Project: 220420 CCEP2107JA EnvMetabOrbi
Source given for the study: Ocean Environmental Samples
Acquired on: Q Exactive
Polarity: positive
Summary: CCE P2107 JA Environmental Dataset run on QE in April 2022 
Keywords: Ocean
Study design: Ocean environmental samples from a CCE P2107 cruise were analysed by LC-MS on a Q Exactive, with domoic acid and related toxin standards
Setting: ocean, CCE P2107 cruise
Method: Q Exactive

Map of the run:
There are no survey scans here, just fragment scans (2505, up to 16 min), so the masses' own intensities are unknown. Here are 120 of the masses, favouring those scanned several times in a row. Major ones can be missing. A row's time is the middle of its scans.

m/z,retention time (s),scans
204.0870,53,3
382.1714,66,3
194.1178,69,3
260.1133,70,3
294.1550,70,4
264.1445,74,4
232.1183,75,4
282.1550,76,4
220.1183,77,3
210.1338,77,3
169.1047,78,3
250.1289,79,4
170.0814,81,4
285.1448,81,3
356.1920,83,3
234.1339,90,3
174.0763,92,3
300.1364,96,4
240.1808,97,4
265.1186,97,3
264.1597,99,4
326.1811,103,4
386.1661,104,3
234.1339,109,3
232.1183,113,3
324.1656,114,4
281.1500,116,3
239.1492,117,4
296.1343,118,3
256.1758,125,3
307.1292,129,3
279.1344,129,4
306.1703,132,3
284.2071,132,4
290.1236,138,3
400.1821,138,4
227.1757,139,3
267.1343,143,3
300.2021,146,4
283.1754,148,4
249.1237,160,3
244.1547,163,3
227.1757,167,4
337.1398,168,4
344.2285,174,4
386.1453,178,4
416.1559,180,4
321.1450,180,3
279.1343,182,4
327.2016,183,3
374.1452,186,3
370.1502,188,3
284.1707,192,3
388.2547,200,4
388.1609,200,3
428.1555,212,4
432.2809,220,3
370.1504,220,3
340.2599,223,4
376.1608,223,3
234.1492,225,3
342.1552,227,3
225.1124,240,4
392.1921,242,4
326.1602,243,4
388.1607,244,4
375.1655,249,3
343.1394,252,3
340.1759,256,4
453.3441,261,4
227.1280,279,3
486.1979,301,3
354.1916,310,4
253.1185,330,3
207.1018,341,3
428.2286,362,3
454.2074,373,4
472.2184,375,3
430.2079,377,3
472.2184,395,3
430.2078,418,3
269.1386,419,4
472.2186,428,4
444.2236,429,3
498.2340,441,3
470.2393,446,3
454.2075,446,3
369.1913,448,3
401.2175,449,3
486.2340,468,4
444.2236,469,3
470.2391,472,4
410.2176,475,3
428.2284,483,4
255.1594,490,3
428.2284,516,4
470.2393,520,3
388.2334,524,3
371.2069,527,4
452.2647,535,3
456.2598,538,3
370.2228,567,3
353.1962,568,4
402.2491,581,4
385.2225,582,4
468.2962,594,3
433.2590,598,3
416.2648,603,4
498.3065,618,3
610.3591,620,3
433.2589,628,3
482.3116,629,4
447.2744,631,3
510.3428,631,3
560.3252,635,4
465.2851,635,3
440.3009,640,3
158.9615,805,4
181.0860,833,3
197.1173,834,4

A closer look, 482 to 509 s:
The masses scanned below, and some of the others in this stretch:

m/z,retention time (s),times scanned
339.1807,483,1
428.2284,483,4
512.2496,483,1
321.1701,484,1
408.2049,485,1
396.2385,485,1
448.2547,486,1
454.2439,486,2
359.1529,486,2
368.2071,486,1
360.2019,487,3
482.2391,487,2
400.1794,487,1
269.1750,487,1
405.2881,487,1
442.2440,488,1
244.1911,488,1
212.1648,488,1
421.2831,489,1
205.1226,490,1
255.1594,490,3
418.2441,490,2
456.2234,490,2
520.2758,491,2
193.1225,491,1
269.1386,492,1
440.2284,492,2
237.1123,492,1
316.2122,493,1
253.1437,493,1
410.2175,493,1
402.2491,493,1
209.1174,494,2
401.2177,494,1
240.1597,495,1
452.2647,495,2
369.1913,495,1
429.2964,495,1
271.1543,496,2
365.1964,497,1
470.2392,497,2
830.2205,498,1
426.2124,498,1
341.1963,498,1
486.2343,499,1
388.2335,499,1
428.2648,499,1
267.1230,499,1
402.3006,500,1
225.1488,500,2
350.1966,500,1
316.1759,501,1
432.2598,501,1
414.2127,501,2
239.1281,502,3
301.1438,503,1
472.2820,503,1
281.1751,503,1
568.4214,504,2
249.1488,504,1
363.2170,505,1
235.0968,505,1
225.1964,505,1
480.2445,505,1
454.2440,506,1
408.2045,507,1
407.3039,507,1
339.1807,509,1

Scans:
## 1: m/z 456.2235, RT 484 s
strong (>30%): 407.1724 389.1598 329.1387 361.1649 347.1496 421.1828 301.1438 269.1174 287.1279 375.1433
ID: Likely formula C22H30O9 ([M+NH4]+, ion C22H34NO9+).
Fragment ions:
  389.1598 C21H25O7+
  375.1433 C20H23O7+
  361.1649 C20H25O6+
  347.1496 C19H23O6+
  329.1387 C19H21O5+

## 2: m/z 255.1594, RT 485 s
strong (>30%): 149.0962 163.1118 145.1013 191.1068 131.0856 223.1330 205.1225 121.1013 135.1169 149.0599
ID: Likely formula C14H22O4 ([M+H]+, ion C14H23O4+). Class: Fatty Acyls.
Fragment ions:
  223.1330 C13H19O3+ (CH4O lost)
  205.1225 C13H17O2+
  191.1068 C12H15O2+
  163.1118 C11H15O+ (C3H8O3 lost)
  149.0962 C10H13O+
  145.1013 C11H13+
  135.1169 C10H15+
  131.0856 C10H11+
  121.1013 C9H13+

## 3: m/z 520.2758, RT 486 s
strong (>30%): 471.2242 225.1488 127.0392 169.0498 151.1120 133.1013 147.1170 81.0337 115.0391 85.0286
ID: Likely formula C24H38O11 ([M+NH4]+, ion C24H42NO11+).
Fragment ions:
  471.2242 C23H35O10+
  225.1488 C13H21O3+
  169.0498 C8H9O4+
  151.1120 C10H15O+
  147.1170 C11H15+
  133.1013 C10H13+
  127.0392 C6H7O3+
  115.0391 C5H7O3+
  85.0286 C4H5O2+
  81.0337 C5H5O+

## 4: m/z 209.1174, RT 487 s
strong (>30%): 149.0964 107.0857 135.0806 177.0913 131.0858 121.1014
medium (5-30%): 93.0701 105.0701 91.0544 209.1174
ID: Ion formula C12H17O3+; adduct and structure open. Possibly formed in the source.
Fragment ions:
  209.1174 precursor
  177.0913 C11H13O2+ (CH4O lost)
  149.0964 C10H13O+ (C2H4O2 lost)
  135.0806 C9H11O+ (C3H6O2 lost)
  131.0858 C10H11+ (C2H6O3 lost)
  121.1014 C9H13+ (C3H4O3 lost)
  107.0857 C8H11+
  105.0701 C8H9+
  93.0701 C7H9+
  91.0544 C7H7+

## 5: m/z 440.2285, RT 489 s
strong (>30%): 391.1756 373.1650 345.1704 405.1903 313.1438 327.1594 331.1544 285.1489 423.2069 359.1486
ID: Likely formula C22H30O8 ([M+NH4]+, ion C22H34NO8+).
Fragment ions:
  405.1903 C22H29O7+ (H2O + NH3 lost)
  391.1756 C21H27O7+
  373.1650 C21H25O6+
  359.1486 C20H23O6+
  345.1704 C20H25O5+
  331.1544 C19H23O5+
  327.1594 C20H23O4+
  313.1438 C19H21O4+

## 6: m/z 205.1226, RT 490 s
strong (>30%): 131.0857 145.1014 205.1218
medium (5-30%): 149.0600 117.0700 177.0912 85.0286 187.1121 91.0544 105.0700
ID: Ion formula C13H17O2+; adduct and structure open.
Fragment ions:
  205.1218 precursor
  187.1121 C13H15O+ (H2O lost)
  177.0912 C11H13O2+ (C2H4 lost)
  149.0600 C9H9O2+ (C4H8 lost)
  145.1014 C11H13+ (C2H4O2 lost)
  131.0857 C10H11+ (C3H6O2 lost)
  117.0700 C9H9+ (C4H8O2 lost)
  105.0700 C8H9+
  91.0544 C7H7+
  85.0286 C4H5O2+

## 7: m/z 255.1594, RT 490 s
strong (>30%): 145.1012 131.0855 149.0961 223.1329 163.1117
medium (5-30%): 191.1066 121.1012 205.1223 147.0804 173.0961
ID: Likely formula C14H22O4 ([M+H]+, ion C14H23O4+). Class: Fatty Acyls.
Fragment ions:
  223.1329 C13H19O3+ (CH4O lost)
  205.1223 C13H17O2+
  191.1066 C12H15O2+
  173.0961 C12H13O+
  163.1117 C11H15O+ (C3H8O3 lost)
  149.0961 C10H13O+
  145.1012 C11H13+
  131.0855 C10H11+
  121.1012 C9H13+

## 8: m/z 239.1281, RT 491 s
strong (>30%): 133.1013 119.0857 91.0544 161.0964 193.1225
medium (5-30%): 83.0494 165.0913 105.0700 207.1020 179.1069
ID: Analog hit: Methyl jasmonate | CCC=CCC1C(=O)CCC1CC(=O)OC | [M+H]+ | delta +13.9793 | +O -H2. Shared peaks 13, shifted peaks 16. That gives C13H18O4 ([M+H]+). The formula is firmer than the structure.
Fragment ions:
  207.1020 C12H15O3+ (CH4O lost)
  193.1225 C12H17O2+ (CH2O2 lost)
  179.1069 C11H15O2+ (C2H4O2 lost)
  165.0913 C10H13O2+ (C3H6O2 lost)
  161.0964 C11H13O+ (C2H6O3 lost)
  133.1013 C10H13+
  119.0857 C9H11+
  105.0700 C8H9+
  91.0544 C7H7+
  83.0494 C5H7O+

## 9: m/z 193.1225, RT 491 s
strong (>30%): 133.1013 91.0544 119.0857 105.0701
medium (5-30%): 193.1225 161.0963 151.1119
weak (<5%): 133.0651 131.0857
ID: Ion formula C12H17O2+; adduct and structure open.
Fragment ions:
  193.1225 precursor
  161.0963 C11H13O+ (CH4O lost)
  151.1119 C10H15O+ (C2H2O lost)
  133.1013 C10H13+ (C2H4O2 lost)
  119.0857 C9H11+ (C3H6O2 lost)
  105.0701 C8H9+ (C4H8O2 lost)
  91.0544 C7H7+

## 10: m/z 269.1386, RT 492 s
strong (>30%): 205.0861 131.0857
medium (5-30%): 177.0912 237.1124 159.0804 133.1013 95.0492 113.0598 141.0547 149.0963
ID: Likely formula C14H20O5 ([M+H]+, ion C14H21O5+).
Fragment ions:
  237.1124 C13H17O4+ (CH4O lost)
  205.0861 C12H13O3+
  177.0912 C11H13O2+ (C3H8O3 lost)
  159.0804 C11H11O+
  149.0963 C10H13O+
  141.0547 C7H9O3+
  133.1013 C10H13+
  131.0857 C10H11+
  113.0598 C6H9O2+
  95.0492 C6H7O+

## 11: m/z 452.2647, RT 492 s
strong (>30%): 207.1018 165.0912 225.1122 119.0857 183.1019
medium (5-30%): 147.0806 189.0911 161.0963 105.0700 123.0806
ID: Ion formula C24H38NO7+; adduct and structure open.
Fragment ions:
  225.1122 C12H17O4+
  207.1018 C12H15O3+
  189.0911 C12H13O2+
  183.1019 C10H15O3+
  165.0912 C10H13O2+
  161.0963 C11H13O+
  147.0806 C10H11O+
  123.0806 C8H11O+
  119.0857 C9H11+
  105.0700 C8H9+

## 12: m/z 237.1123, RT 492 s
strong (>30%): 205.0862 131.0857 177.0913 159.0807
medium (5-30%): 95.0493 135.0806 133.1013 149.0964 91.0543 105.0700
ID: Ion formula C13H17O4+; adduct and structure open.
Fragment ions:
  205.0862 C12H13O3+ (CH4O lost)
  177.0913 C11H13O2+ (C2H4O2 lost)
  159.0807 C11H11O+ (C2H6O3 lost)
  149.0964 C10H13O+ (C3H4O3 lost)
  135.0806 C9H11O+
  133.1013 C10H13+
  131.0857 C10H11+
  105.0700 C8H9+
  95.0493 C6H7O+
  91.0543 C7H7+

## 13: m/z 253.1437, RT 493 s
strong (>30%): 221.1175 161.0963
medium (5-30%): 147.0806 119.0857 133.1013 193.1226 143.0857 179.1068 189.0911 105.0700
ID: Ion formula C14H21O4+; adduct and structure open.
Fragment ions:
  221.1175 C13H17O3+ (CH4O lost)
  193.1226 C12H17O2+ (C2H4O2 lost)
  189.0911 C12H13O2+
  179.1068 C11H15O2+ (C3H6O2 lost)
  161.0963 C11H13O+ (C3H8O3 lost)
  147.0806 C10H11O+
  143.0857 C11H11+
  133.1013 C10H13+
  119.0857 C9H11+
  105.0700 C8H9+

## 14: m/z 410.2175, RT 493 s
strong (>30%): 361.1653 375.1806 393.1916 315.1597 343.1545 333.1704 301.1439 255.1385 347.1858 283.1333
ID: Ion formula C21H32NO7+; adduct and structure open.
Fragment ions:
  393.1916 C21H29O7+ (NH3 lost)
  375.1806 C21H27O6+ (H2O + NH3 lost)
  361.1653 C20H25O6+
  347.1858 C20H27O5+ (CH5NO2 lost)
  343.1545 C20H23O5+
  333.1704 C19H25O5+ (C2H7NO2 lost)
  315.1597 C19H23O4+
  301.1439 C18H21O4+
  283.1333 C18H19O3+

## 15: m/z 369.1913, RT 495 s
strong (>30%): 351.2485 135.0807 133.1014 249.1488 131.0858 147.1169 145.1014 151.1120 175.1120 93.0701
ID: Best ion formula, uncertain: C19H29O7+.
Fragment ions:
  249.1488 C15H21O3+
  175.1120 C12H15O+
  151.1120 C10H15O+
  147.1169 C11H15+
  145.1014 C11H13+
  135.0807 C9H11O+
  133.1014 C10H13+
  131.0858 C10H11+
  93.0701 C7H9+

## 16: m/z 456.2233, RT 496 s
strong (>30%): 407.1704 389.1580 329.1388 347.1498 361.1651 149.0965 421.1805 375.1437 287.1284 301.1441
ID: Likely formula C22H30O9 ([M+NH4]+, ion C22H34NO9+).
Fragment ions:
  407.1704 C21H27O8+
  375.1437 C20H23O7+
  361.1651 C20H25O6+
  347.1498 C19H23O6+
  329.1388 C19H21O5+
  149.0965 C10H13O+

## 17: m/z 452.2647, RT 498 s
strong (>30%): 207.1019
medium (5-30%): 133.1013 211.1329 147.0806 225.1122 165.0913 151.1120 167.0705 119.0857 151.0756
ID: Likely formula C24H34O7 ([M+NH4]+, ion C24H38NO7+).
Fragment ions:
  225.1122 C12H17O4+
  211.1329 C12H19O3+
  207.1019 C12H15O3+
  167.0705 C9H11O3+
  165.0913 C10H13O2+
  151.1120 C10H15O+
  151.0756 C9H11O2+
  147.0806 C10H11O+
  133.1013 C10H13+
  119.0857 C9H11+

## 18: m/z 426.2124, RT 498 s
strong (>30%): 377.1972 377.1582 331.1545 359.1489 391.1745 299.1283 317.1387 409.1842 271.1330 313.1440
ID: Likely formula C21H28O8 ([M+NH4]+, ion C21H32NO8+).
Fragment ions:
  359.1489 C20H23O6+
  331.1545 C19H23O5+
  317.1387 C18H21O5+
  313.1440 C19H21O4+
  299.1283 C18H19O4+

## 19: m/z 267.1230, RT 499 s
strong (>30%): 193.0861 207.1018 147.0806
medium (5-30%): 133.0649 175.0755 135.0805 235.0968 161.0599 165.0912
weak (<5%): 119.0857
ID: Ion formula C14H19O5+; adduct and structure open.
Fragment ions:
  235.0968 C13H15O4+ (CH4O lost)
  207.1018 C12H15O3+ (C2H4O2 lost)
  193.0861 C11H13O3+ (C3H6O2 lost)
  175.0755 C11H11O2+ (C3H8O3 lost)
  165.0912 C10H13O2+
  161.0599 C10H9O2+
  147.0806 C10H11O+
  135.0805 C9H11O+
  133.0649 C9H9O+
  119.0857 C9H11+

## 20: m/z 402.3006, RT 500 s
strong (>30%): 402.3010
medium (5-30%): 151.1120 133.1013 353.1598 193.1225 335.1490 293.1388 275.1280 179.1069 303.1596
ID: Best ion formula, uncertain: C25H40NO3+.
Fragment ions:
  402.3010 precursor
  193.1225 C12H17O2+
  179.1069 C11H15O2+
  151.1120 C10H15O+
  133.1013 C10H13+

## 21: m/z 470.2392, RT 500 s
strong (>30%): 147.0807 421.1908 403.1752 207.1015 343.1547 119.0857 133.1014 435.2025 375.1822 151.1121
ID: Best ion formula, uncertain: C23H36NO9+.
Fragment ions:
  435.2025 C23H31O8+ (H2O + NH3 lost)
  403.1752 C22H27O7+
  343.1547 C20H23O5+
  207.1015 C12H15O3+
  151.1121 C10H15O+
  147.0807 C10H11O+
  133.1014 C10H13+
  119.0857 C9H11+

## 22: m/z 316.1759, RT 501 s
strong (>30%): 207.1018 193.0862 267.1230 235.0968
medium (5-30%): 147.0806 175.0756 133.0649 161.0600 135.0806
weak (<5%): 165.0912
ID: Likely formula C15H22O6 ([M+NH4]+, ion C15H26NO6+).
Fragment ions:
  267.1230 C14H19O5+
  235.0968 C13H15O4+
  207.1018 C12H15O3+
  161.0600 C10H9O2+
  147.0806 C10H11O+
  135.0806 C9H11O+
  133.0649 C9H9O+

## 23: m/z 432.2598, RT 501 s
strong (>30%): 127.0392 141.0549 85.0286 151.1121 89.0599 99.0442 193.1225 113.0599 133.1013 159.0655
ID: Best ion formula, uncertain: C21H38NO8+.
Fragment ions:
  193.1225 C12H17O2+
  159.0655 C7H11O4+
  151.1121 C10H15O+
  141.0549 C7H9O3+
  133.1013 C10H13+
  127.0392 C6H7O3+
  113.0599 C6H9O2+
  99.0442 C5H7O2+
  89.0599 C4H9O2+
  85.0286 C4H5O2+

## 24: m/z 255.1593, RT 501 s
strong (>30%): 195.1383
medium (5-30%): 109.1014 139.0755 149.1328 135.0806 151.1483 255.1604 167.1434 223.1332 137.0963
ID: Ion formula C14H23O4+; adduct and structure open.
Fragment ions:
  255.1604 precursor
  223.1332 C13H19O3+ (CH4O lost)
  195.1383 C12H19O2+ (C2H4O2 lost)
  167.1434 C11H19O+ (C3H4O3 lost)
  151.1483 C11H19+
  149.1328 C11H17+
  139.0755 C8H11O2+
  137.0963 C9H13O+
  135.0806 C9H11O+
  109.1014 C8H13+

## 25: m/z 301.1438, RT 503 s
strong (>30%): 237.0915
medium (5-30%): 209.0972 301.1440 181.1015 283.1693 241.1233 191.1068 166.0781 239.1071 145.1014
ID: Ion formula C18H21O4+; adduct and structure open.
Fragment ions:
  301.1440 precursor
  241.1233 C16H17O2+ (C2H4O2 lost)
  239.1071 C16H15O2+ (C2H6O2 lost)
  237.0915 C16H13O2+
  209.0972 C15H13O+ (C3H8O3 lost)
  191.1068 C12H15O2+
  181.1015 C14H13+
  145.1014 C11H13+

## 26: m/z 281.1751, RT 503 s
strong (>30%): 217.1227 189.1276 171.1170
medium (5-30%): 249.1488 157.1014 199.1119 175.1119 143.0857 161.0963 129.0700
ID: Likely formula C16H24O4 ([M+H]+, ion C16H25O4+).
Fragment ions:
  249.1488 C15H21O3+ (CH4O lost)
  217.1227 C14H17O2+
  199.1119 C14H15O+
  189.1276 C13H17O+ (C3H8O3 lost)
  175.1119 C12H15O+
  171.1170 C13H15+
  161.0963 C11H13O+
  143.0857 C11H11+
  129.0700 C10H9+

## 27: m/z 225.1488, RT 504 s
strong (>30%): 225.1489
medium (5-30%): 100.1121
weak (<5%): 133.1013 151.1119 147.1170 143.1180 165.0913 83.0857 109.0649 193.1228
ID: Likely formula C13H20O3 ([M+H]+, ion C13H21O3+).

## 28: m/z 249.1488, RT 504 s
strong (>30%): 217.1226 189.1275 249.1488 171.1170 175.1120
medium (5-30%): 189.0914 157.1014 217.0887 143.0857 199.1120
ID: Ion formula C15H21O3+; adduct and structure open.
Fragment ions:
  249.1488 precursor
  217.1226 C14H17O2+ (CH4O lost)
  199.1120 C14H15O+
  189.1275 C13H17O+ (C2H4O2 lost)
  189.0914 C12H13O2+ (C3H8O lost)
  175.1120 C12H15O+ (C3H6O2 lost)
  171.1170 C13H15+ (C2H6O3 lost)
  157.1014 C12H13+ (C3H8O3 lost)
  143.0857 C11H11+

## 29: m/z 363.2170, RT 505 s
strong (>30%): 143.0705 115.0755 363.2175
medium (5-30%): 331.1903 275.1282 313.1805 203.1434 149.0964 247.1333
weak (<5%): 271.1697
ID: Ion formula C21H31O5+; adduct and structure open.
Fragment ions:
  363.2175 precursor
  331.1903 C20H27O4+ (CH4O lost)
  313.1805 C20H25O3+
  275.1282 C16H19O4+ (C5H12O lost)
  271.1697 C18H23O2+ (C3H8O3 lost)
  247.1333 C15H19O3+
  203.1434 C14H19O+
  149.0964 C10H13O+
  143.0705 C7H11O3+
  115.0755 C6H11O2+

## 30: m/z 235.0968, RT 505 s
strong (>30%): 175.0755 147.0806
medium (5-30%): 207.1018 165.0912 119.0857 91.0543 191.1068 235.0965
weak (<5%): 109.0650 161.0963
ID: Ion formula C13H15O4+; adduct and structure open.
Fragment ions:
  235.0965 precursor
  207.1018 C12H15O3+ (CO lost)
  191.1068 C12H15O2+ (CO2 lost)
  175.0755 C11H11O2+ (C2H4O2 lost)
  165.0912 C10H13O2+ (C3H2O2 lost)
  147.0806 C10H11O+ (C3H4O3 lost)
  119.0857 C9H11+
  109.0650 C7H9O+
  91.0543 C7H7+

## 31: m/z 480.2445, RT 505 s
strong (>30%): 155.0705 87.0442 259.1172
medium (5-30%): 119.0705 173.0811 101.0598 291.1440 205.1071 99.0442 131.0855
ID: Likely formula C21H34O11 ([M+NH4]+, ion C21H38NO11+).
Fragment ions:
  291.1440 C13H23O7+
  259.1172 C12H19O6+
  205.1071 C9H17O5+
  173.0811 C8H13O4+
  155.0705 C8H11O3+
  131.0855 C10H11+
  119.0705 C5H11O3+
  101.0598 C5H9O2+
  99.0442 C5H7O2+
  87.0442 C4H7O2+

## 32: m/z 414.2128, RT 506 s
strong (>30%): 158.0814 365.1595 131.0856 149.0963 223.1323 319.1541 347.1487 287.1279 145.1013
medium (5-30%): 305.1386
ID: Best ion formula, uncertain: C20H32NO8+.
Fragment ions:
  365.1595 C19H25O7+
  347.1487 C19H23O6+
  319.1541 C18H23O5+
  305.1386 C17H21O5+
  287.1279 C17H19O4+
  223.1323 C13H19O3+
  158.0814 C7H12NO3+
  149.0963 C10H13O+
  145.1013 C11H13+
  131.0856 C10H11+

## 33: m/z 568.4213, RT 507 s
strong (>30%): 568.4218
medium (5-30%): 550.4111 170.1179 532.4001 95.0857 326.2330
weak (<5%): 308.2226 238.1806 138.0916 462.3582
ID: Ion formula C32H58NO7+; adduct and structure open.
Fragment ions:
  568.4218 precursor
  550.4111 C32H56NO6+ (H2O lost)
  532.4001 C32H54NO5+ (2 H2O lost)
  462.3582 C28H48NO4+
  326.2330 C18H32NO4+
  308.2226 C18H30NO3+
  238.1806 C14H24NO2+
  170.1179 C9H16NO2+
  138.0916 C8H12NO+
  95.0857 C7H11+

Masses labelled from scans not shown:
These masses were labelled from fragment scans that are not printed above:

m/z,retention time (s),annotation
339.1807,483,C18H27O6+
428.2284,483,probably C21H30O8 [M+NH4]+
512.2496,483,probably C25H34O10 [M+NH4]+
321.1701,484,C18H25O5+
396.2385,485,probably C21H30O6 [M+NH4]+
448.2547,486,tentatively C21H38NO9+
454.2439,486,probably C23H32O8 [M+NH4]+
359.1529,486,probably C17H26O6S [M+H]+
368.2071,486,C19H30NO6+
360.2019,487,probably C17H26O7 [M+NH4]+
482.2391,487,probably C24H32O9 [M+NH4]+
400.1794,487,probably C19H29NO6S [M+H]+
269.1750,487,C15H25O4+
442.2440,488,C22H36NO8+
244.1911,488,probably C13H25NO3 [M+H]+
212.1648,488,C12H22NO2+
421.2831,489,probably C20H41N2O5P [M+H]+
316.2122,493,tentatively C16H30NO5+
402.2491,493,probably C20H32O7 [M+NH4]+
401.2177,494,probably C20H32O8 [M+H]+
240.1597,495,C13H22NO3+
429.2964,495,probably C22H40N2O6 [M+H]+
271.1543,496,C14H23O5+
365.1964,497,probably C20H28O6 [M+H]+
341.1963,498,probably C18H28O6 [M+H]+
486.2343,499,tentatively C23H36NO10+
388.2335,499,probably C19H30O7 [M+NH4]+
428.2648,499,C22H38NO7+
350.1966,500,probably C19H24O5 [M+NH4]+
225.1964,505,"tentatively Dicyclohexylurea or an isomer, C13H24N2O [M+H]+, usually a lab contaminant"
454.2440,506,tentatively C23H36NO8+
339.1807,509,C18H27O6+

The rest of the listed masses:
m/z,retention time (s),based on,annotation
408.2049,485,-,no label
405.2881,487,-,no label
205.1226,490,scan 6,C13H17O2+
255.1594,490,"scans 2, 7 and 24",probably C14H22O4 [M+H]+
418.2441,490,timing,probably [M+NH4]+ of the molecule that gives 401.2177 (C20H32O8)
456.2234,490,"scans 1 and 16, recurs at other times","probably C22H30O9 [M+NH4]+ (perhaps background, or a peak's tail)"
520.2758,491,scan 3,probably C24H38O11 [M+NH4]+
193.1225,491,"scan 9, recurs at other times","C12H17O2+ (perhaps background, or a peak's tail)"
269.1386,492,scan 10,probably C14H20O5 [M+H]+
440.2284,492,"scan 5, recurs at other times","probably C22H30O8 [M+NH4]+ (perhaps background, or a peak's tail)"
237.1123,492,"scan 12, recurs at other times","C13H17O4+ (perhaps background, or a peak's tail)"
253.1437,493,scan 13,C14H21O4+
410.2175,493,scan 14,C21H32NO7+
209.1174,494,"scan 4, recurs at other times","C12H17O3+ (perhaps background, or a peak's tail)"
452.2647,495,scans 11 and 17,probably C24H34O7 [M+NH4]+
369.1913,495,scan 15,tentatively C19H29O7+
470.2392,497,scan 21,tentatively C23H36NO9+
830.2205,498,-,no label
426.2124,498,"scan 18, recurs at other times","probably C21H28O8 [M+NH4]+ (perhaps background, or a peak's tail)"
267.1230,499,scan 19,C14H19O5+
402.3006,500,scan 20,tentatively C25H40NO3+
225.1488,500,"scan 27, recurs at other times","probably C13H20O3 [M+H]+ (perhaps background, or a peak's tail)"
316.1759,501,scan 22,probably C15H22O6 [M+NH4]+
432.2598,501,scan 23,tentatively C21H38NO8+
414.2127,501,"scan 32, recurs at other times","tentatively C20H32NO8+ (perhaps background, or a peak's tail)"
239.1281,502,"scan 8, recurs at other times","probably C13H18O4 [M+H]+ (perhaps background, or a peak's tail)"
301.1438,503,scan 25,C18H21O4+
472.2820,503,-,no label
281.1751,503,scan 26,probably C16H24O4 [M+H]+
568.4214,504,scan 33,C32H58NO7+
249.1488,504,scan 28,C15H21O3+
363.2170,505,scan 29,C21H31O5+
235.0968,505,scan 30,C13H15O4+
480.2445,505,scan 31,probably C21H34O11 [M+NH4]+
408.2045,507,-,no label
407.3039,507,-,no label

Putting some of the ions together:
- At 494 s, 2 masses probably come from one molecule, C20H32O8: 401.2177 [M+H]+ and 418.2441 [M+NH4]+.